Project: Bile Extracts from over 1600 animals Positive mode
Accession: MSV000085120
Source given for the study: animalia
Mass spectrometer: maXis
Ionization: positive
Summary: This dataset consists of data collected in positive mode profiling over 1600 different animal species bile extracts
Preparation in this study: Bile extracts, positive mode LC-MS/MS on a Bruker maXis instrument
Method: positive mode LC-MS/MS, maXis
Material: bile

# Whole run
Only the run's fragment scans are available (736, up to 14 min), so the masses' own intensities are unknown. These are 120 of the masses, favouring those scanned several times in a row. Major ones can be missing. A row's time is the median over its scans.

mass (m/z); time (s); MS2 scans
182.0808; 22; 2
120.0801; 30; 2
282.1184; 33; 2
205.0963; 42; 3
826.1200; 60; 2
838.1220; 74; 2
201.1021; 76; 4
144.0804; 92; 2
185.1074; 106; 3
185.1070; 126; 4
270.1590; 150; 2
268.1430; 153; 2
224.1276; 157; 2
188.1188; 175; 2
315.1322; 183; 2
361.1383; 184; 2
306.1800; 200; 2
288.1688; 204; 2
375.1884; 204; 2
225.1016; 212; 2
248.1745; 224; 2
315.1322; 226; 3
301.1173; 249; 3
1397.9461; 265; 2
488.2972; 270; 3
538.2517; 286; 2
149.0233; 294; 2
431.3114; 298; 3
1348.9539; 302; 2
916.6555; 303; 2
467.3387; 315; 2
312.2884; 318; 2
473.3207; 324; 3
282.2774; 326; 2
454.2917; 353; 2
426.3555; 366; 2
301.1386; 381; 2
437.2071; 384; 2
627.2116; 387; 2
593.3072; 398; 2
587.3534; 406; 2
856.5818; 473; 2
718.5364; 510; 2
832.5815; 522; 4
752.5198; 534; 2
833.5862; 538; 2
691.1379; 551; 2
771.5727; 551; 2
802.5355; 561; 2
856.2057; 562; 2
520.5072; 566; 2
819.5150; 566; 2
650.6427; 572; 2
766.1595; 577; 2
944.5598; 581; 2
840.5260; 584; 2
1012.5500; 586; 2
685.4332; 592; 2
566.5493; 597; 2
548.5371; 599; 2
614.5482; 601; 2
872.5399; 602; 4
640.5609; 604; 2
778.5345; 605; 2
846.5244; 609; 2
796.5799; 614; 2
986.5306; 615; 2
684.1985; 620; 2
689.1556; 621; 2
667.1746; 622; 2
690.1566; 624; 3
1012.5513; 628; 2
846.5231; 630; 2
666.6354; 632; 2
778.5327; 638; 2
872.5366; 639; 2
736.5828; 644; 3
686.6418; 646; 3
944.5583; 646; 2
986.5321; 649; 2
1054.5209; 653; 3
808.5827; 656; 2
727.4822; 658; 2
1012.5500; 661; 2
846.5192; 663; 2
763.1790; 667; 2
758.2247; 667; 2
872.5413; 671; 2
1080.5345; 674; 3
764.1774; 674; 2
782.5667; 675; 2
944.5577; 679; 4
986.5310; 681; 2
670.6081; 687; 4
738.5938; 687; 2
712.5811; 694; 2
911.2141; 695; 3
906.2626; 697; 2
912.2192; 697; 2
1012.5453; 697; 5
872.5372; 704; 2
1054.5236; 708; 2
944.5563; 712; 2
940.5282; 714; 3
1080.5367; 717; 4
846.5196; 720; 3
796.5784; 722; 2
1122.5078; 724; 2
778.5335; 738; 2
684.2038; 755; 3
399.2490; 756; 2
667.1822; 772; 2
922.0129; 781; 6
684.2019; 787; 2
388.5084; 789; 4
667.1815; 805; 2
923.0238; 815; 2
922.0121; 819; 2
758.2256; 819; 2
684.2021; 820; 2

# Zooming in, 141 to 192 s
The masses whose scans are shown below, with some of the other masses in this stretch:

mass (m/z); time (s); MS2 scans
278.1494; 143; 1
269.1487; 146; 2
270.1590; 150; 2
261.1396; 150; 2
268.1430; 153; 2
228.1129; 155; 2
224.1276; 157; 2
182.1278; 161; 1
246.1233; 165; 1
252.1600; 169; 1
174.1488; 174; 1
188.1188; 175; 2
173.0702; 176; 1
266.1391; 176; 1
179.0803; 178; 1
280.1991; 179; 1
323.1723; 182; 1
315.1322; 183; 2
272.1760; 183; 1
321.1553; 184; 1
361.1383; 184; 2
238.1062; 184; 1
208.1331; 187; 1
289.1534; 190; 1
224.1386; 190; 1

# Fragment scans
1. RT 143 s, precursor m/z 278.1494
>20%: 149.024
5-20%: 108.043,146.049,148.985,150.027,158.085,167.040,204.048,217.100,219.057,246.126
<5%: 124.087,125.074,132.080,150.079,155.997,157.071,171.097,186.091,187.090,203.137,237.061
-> Tentative formulas, best first: C12H25NO4P+, score 0.12; C14H20N3O3+, score 0.10. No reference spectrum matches.

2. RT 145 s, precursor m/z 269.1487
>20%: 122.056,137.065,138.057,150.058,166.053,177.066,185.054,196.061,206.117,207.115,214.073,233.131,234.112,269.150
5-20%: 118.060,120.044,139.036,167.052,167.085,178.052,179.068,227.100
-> Neutral losses: H2O + NH3 to 234.112. Formula: undetermined. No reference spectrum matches.

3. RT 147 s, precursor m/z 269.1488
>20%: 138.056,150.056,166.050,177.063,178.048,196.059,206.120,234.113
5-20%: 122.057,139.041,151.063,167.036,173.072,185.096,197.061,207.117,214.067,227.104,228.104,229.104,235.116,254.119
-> Best ion formula, uncertain: C13H21N2O4+.
Fragment ions:
- 234.113: C13H16NO3+
- 196.059: C9H10NO4+
- 166.050: C8H8NO3+
- 150.056: C8H8NO2+
- 138.056: C7H8NO2+

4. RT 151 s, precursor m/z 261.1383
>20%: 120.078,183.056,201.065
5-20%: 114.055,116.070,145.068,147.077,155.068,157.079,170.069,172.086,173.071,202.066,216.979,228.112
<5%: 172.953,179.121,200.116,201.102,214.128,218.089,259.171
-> Small ions: 116.070 C5H10NO2+, 114.055 C5H8NO2+. Formula: undetermined. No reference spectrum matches.

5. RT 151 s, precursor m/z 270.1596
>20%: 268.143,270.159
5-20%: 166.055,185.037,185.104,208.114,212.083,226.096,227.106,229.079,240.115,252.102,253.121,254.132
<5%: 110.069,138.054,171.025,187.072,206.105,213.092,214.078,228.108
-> Best ion formula, uncertain: C16H20N3O+.

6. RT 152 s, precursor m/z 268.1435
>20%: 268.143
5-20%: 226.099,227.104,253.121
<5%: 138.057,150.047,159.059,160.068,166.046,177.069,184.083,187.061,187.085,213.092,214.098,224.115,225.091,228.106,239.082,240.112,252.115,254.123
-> Ion C16H18N3O+, likely [M+H]+ of C16H17N3O; structure open.
Fragment ions:
- 268.143: precursor
- 240.112: C14H14N3O+
- 226.099: C13H12N3O+
- 214.098: C12H12N3O+
- 187.085: C11H11N2O+
- 177.069: C14H9+

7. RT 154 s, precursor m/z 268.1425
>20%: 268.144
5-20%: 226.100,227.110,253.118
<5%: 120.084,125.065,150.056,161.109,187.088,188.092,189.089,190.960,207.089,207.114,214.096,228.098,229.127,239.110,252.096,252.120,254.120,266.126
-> The ion is C16H18N3O+. This scan alone may not settle the call.

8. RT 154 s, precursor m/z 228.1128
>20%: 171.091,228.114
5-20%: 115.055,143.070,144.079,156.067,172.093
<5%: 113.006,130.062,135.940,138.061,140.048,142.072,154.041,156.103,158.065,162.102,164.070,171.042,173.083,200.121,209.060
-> Best ion formula, uncertain: C13H14N3O+.
Fragment ions:
- 228.114: precursor
- 171.091: C11H11N2+
- 144.079: C10H10N+
- 115.055: C9H7+

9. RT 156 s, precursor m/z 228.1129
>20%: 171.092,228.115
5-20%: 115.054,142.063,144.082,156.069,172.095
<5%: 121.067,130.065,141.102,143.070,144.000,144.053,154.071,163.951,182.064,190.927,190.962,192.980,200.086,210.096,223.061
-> Best ion formula, uncertain: C13H14N3O+. This scan alone may not settle the call.
Fragment ions:
- 228.115: precursor
- 171.092: C11H11N2+
- 115.054: C9H7+

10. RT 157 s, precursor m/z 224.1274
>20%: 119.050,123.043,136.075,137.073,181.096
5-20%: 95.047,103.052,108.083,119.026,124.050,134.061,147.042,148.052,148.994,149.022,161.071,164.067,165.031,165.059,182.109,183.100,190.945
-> The ion is C12H18NO3+. Likely class: Carboxylic acids and derivatives.
Fragment ions:
- 147.042: C9H7O2+
- 136.075: C8H10NO+
- 134.061: C8H8NO+
- 123.043: C7H7O2+
- 119.050: C8H7O+

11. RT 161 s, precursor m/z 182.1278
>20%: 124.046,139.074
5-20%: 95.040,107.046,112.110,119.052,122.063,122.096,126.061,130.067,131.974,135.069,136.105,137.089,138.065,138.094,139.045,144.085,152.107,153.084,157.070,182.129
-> Ion C9H16N3O+, likely [M+H]+ of C9H15N3O; structure open. This scan alone may not settle the call.
Fragment ions:
- 182.129: precursor
- 138.065: C6H8N3O+
- 122.096: C8H12N+
- 112.110: C7H14N+

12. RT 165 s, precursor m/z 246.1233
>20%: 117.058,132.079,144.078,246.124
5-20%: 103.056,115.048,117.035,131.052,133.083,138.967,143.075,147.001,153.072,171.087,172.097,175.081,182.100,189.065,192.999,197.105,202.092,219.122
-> Best ion formula, uncertain: C13H16N3O2+.
Fragment ions:
- 189.065: C10H9N2O2+
- 132.079: C9H10N+

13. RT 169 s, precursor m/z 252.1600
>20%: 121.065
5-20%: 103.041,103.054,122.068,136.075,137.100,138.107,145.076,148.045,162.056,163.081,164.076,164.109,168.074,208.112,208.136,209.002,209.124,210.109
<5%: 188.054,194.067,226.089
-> Best ion formula, uncertain: C14H22NO3+.
Fragment ions:
- 136.075: C8H10NO+
- 121.065: C8H9O+
- 103.054: C8H7+

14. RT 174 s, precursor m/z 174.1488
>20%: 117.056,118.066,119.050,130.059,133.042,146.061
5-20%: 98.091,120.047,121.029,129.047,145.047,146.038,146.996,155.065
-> Best ion formula, uncertain: C9H20NO2+.

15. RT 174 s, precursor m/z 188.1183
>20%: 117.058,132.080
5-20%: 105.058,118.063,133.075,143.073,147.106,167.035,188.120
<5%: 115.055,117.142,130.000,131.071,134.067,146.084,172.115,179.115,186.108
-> Best formula C11H13N3 as [M+H]+; not identified further.
Fragment ions:
- 133.075: C8H9N2+
- 132.080: C9H10N+
- 115.055: C9H7+

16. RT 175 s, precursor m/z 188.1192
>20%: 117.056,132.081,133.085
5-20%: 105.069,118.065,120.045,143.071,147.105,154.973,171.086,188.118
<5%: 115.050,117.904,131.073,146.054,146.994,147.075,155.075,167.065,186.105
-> Small ions: 132.081 C9H10N+, 118.065 C8H8N+. Tentative formulas, best first: C11H14N3+, score 0.28. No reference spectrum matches.

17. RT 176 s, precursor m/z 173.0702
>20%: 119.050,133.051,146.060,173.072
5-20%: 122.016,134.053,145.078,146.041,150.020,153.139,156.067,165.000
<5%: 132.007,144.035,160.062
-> Ion C10H9N2O+, likely [M+H]+ of C10H8N2O; structure open.
Fragment ions:
- 173.072: precursor
- 146.060: C9H8NO+
- 119.050: C8H7O+

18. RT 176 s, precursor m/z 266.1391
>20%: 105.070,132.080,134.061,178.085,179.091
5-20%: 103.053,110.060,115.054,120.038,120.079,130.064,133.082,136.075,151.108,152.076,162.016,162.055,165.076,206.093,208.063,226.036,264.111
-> Best ion formula, uncertain: C14H20NO4+.
Fragment ions:
- 178.085: C10H12NO2+
- 162.055: C9H8NO2+
- 136.075: C8H10NO+
- 134.061: C8H8NO+
- 132.080: C9H10N+
- 130.064: C9H8N+
- 120.079: C8H10N+
- 115.054: C9H7+
- 110.060: C6H8NO+
- 105.070: C8H9+
- 103.053: C8H7+

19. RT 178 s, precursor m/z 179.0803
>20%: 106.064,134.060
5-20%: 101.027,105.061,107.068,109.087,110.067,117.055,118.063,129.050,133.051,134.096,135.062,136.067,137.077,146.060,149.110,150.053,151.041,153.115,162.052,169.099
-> Best ion formula, uncertain: C9H11N2O2+.
Fragment ions:
- 150.053: C8H8NO2+
- 134.060: C8H8NO+
- 106.064: C7H8N+

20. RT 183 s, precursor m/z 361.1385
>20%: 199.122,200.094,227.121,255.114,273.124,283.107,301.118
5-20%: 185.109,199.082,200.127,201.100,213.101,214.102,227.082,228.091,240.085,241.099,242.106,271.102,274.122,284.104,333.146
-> Ion C18H21N2O6+, likely [M+H]+ of C18H20N2O6; structure open.
Fragment ions:
- 333.146: C17H21N2O5+
- 301.118: C16H17N2O4+
- 283.107: C16H15N2O3+
- 273.124: C15H17N2O3+
- 255.114: C15H15N2O2+
- 240.085: C11H14NO5+
- 227.082: C13H11N2O2+
- 213.101: C13H13N2O+
- 199.122: C13H15N2+

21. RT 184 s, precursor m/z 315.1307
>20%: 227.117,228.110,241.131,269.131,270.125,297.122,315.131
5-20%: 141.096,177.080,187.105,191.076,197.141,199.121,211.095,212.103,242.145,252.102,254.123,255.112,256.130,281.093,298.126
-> The ion is C17H19N2O4+. This scan alone may not settle the call.

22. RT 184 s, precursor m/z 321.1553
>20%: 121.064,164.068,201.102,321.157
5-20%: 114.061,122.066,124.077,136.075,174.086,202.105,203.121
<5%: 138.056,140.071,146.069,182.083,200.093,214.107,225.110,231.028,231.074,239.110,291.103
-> Small ions: 174.086 C6H12N3O3+. Tentative formulas, best first: C15H21N4O4+, score 0.13. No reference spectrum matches.

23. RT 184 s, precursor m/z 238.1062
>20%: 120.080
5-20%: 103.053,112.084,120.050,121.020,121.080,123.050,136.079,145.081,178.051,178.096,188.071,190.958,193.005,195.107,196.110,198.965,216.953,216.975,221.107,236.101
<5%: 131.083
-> Best ion formula, uncertain: C12H16NO4+.
Possible structures for C12H15NO4 [M+H]+ (probability):
- N-lactoyl-phenylalanine, CC(O)C(=O)NC(Cc1ccccc1)C(=O)O (24%)
- other (76%)
Fragment ions:
- 188.071: C11H10NO2+
- 120.080: C8H10N+
- 103.053: C8H7+

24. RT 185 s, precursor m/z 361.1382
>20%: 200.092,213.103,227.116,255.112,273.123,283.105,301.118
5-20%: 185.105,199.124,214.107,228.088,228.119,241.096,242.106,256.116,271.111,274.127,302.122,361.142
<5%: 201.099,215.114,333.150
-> Ion C18H21N2O6+, likely [M+H]+ of C18H20N2O6; structure open.
Possible structures for C18H20N2O6 [M+H]+ (probability):
- CC1=C(CCC(=O)O)C(=Cc2[nH]c(C=O)c(C)c2CCC(=O)O)NC1=O (in silico) (9%)
- Cc1c(-c2[nH]c(C=O)c(CCC(=O)O)c2C)[nH]c(C=O)c1CCC(=O)O (in silico) (3%)
- Cc1c(C=O)[nH]c(-c2[nH]c(C=O)c(C)c2CCC(=O)O)c1CCC(=O)O (in silico) (3%)
- other (85%)
Fragment ions:
- 361.142: precursor
- 301.118: C16H17N2O4+
- 283.105: C16H15N2O3+
- 273.123: C15H17N2O3+
- 255.112: C15H15N2O2+
- 241.096: C14H13N2O2+
- 227.116: C14H15N2O+
- 213.103: C13H13N2O+
- 200.092: C9H14NO4+
- 199.124: C13H15N2+
- 185.105: C12H13N2+

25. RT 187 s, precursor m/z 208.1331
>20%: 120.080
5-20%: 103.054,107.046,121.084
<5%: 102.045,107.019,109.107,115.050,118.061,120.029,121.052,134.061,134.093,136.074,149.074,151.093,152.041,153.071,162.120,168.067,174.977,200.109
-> The ion is C12H18NO2+. Likely class: Carboxylic acids and derivatives.
Fragment ions:
- 120.080: C8H10N+
- 103.054: C8H7+

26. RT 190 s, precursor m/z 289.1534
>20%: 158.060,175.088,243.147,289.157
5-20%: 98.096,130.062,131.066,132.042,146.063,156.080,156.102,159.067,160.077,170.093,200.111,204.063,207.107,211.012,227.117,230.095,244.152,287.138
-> Ion C16H21N2O3+, likely [M+H]+ of C16H20N2O3; structure open. Likely class: Carboxylic acids and derivatives.
Possible structures for C16H20N2O3 [M+H]+ (probability):
- CC(C)CC1NC(C(=O)O)CC12C(=O)Nc1ccccc12 (in silico) (18%)
- other (82%)
Fragment ions:
- 289.157: precursor
- 243.147: C15H19N2O+
- 227.117: C14H15N2O+
- 204.063: C11H10NO3+
- 158.060: C10H8NO+
- 156.102: C8H14NO2+
- 156.080: C11H10N+
- 98.096: C6H12N+

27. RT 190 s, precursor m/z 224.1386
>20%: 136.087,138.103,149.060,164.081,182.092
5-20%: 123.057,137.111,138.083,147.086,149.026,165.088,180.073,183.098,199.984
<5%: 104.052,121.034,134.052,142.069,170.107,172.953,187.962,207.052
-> Best ion formula, uncertain: C11H18N3O2+.
Fragment ions:
- 182.092: C8H12N3O2+
- 164.081: C8H10N3O+
- 149.060: C9H9O2+
- 138.103: C7H12N3+
- 136.087: C7H10N3+

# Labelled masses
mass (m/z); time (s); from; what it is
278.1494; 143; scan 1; unknown
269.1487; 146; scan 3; tentatively C13H21N2O4+
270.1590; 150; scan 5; tentatively C16H20N3O+
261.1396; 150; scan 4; unknown
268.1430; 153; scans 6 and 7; probably C16H17N3O [M+H]+
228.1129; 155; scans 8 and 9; tentatively C13H14N3O+
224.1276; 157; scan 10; C12H18NO3+
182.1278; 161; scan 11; probably C9H15N3O [M+H]+
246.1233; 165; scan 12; tentatively C13H16N3O2+
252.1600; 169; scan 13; tentatively C14H22NO3+
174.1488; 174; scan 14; tentatively C9H20NO2+
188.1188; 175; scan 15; probably C11H13N3 [M+H]+
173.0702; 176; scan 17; probably C10H8N2O [M+H]+
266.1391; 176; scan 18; tentatively C14H20NO4+
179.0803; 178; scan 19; tentatively C9H11N2O2+
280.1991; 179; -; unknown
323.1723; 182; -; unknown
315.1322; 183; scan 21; probably C17H19N2O4+
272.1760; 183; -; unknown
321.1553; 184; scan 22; unknown
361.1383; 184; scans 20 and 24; probably C18H20N2O6 [M+H]+
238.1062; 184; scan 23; tentatively C12H16NO4+
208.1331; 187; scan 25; C12H18NO2+
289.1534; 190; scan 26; probably C16H20N2O3 [M+H]+
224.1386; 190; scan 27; tentatively C11H18N3O2+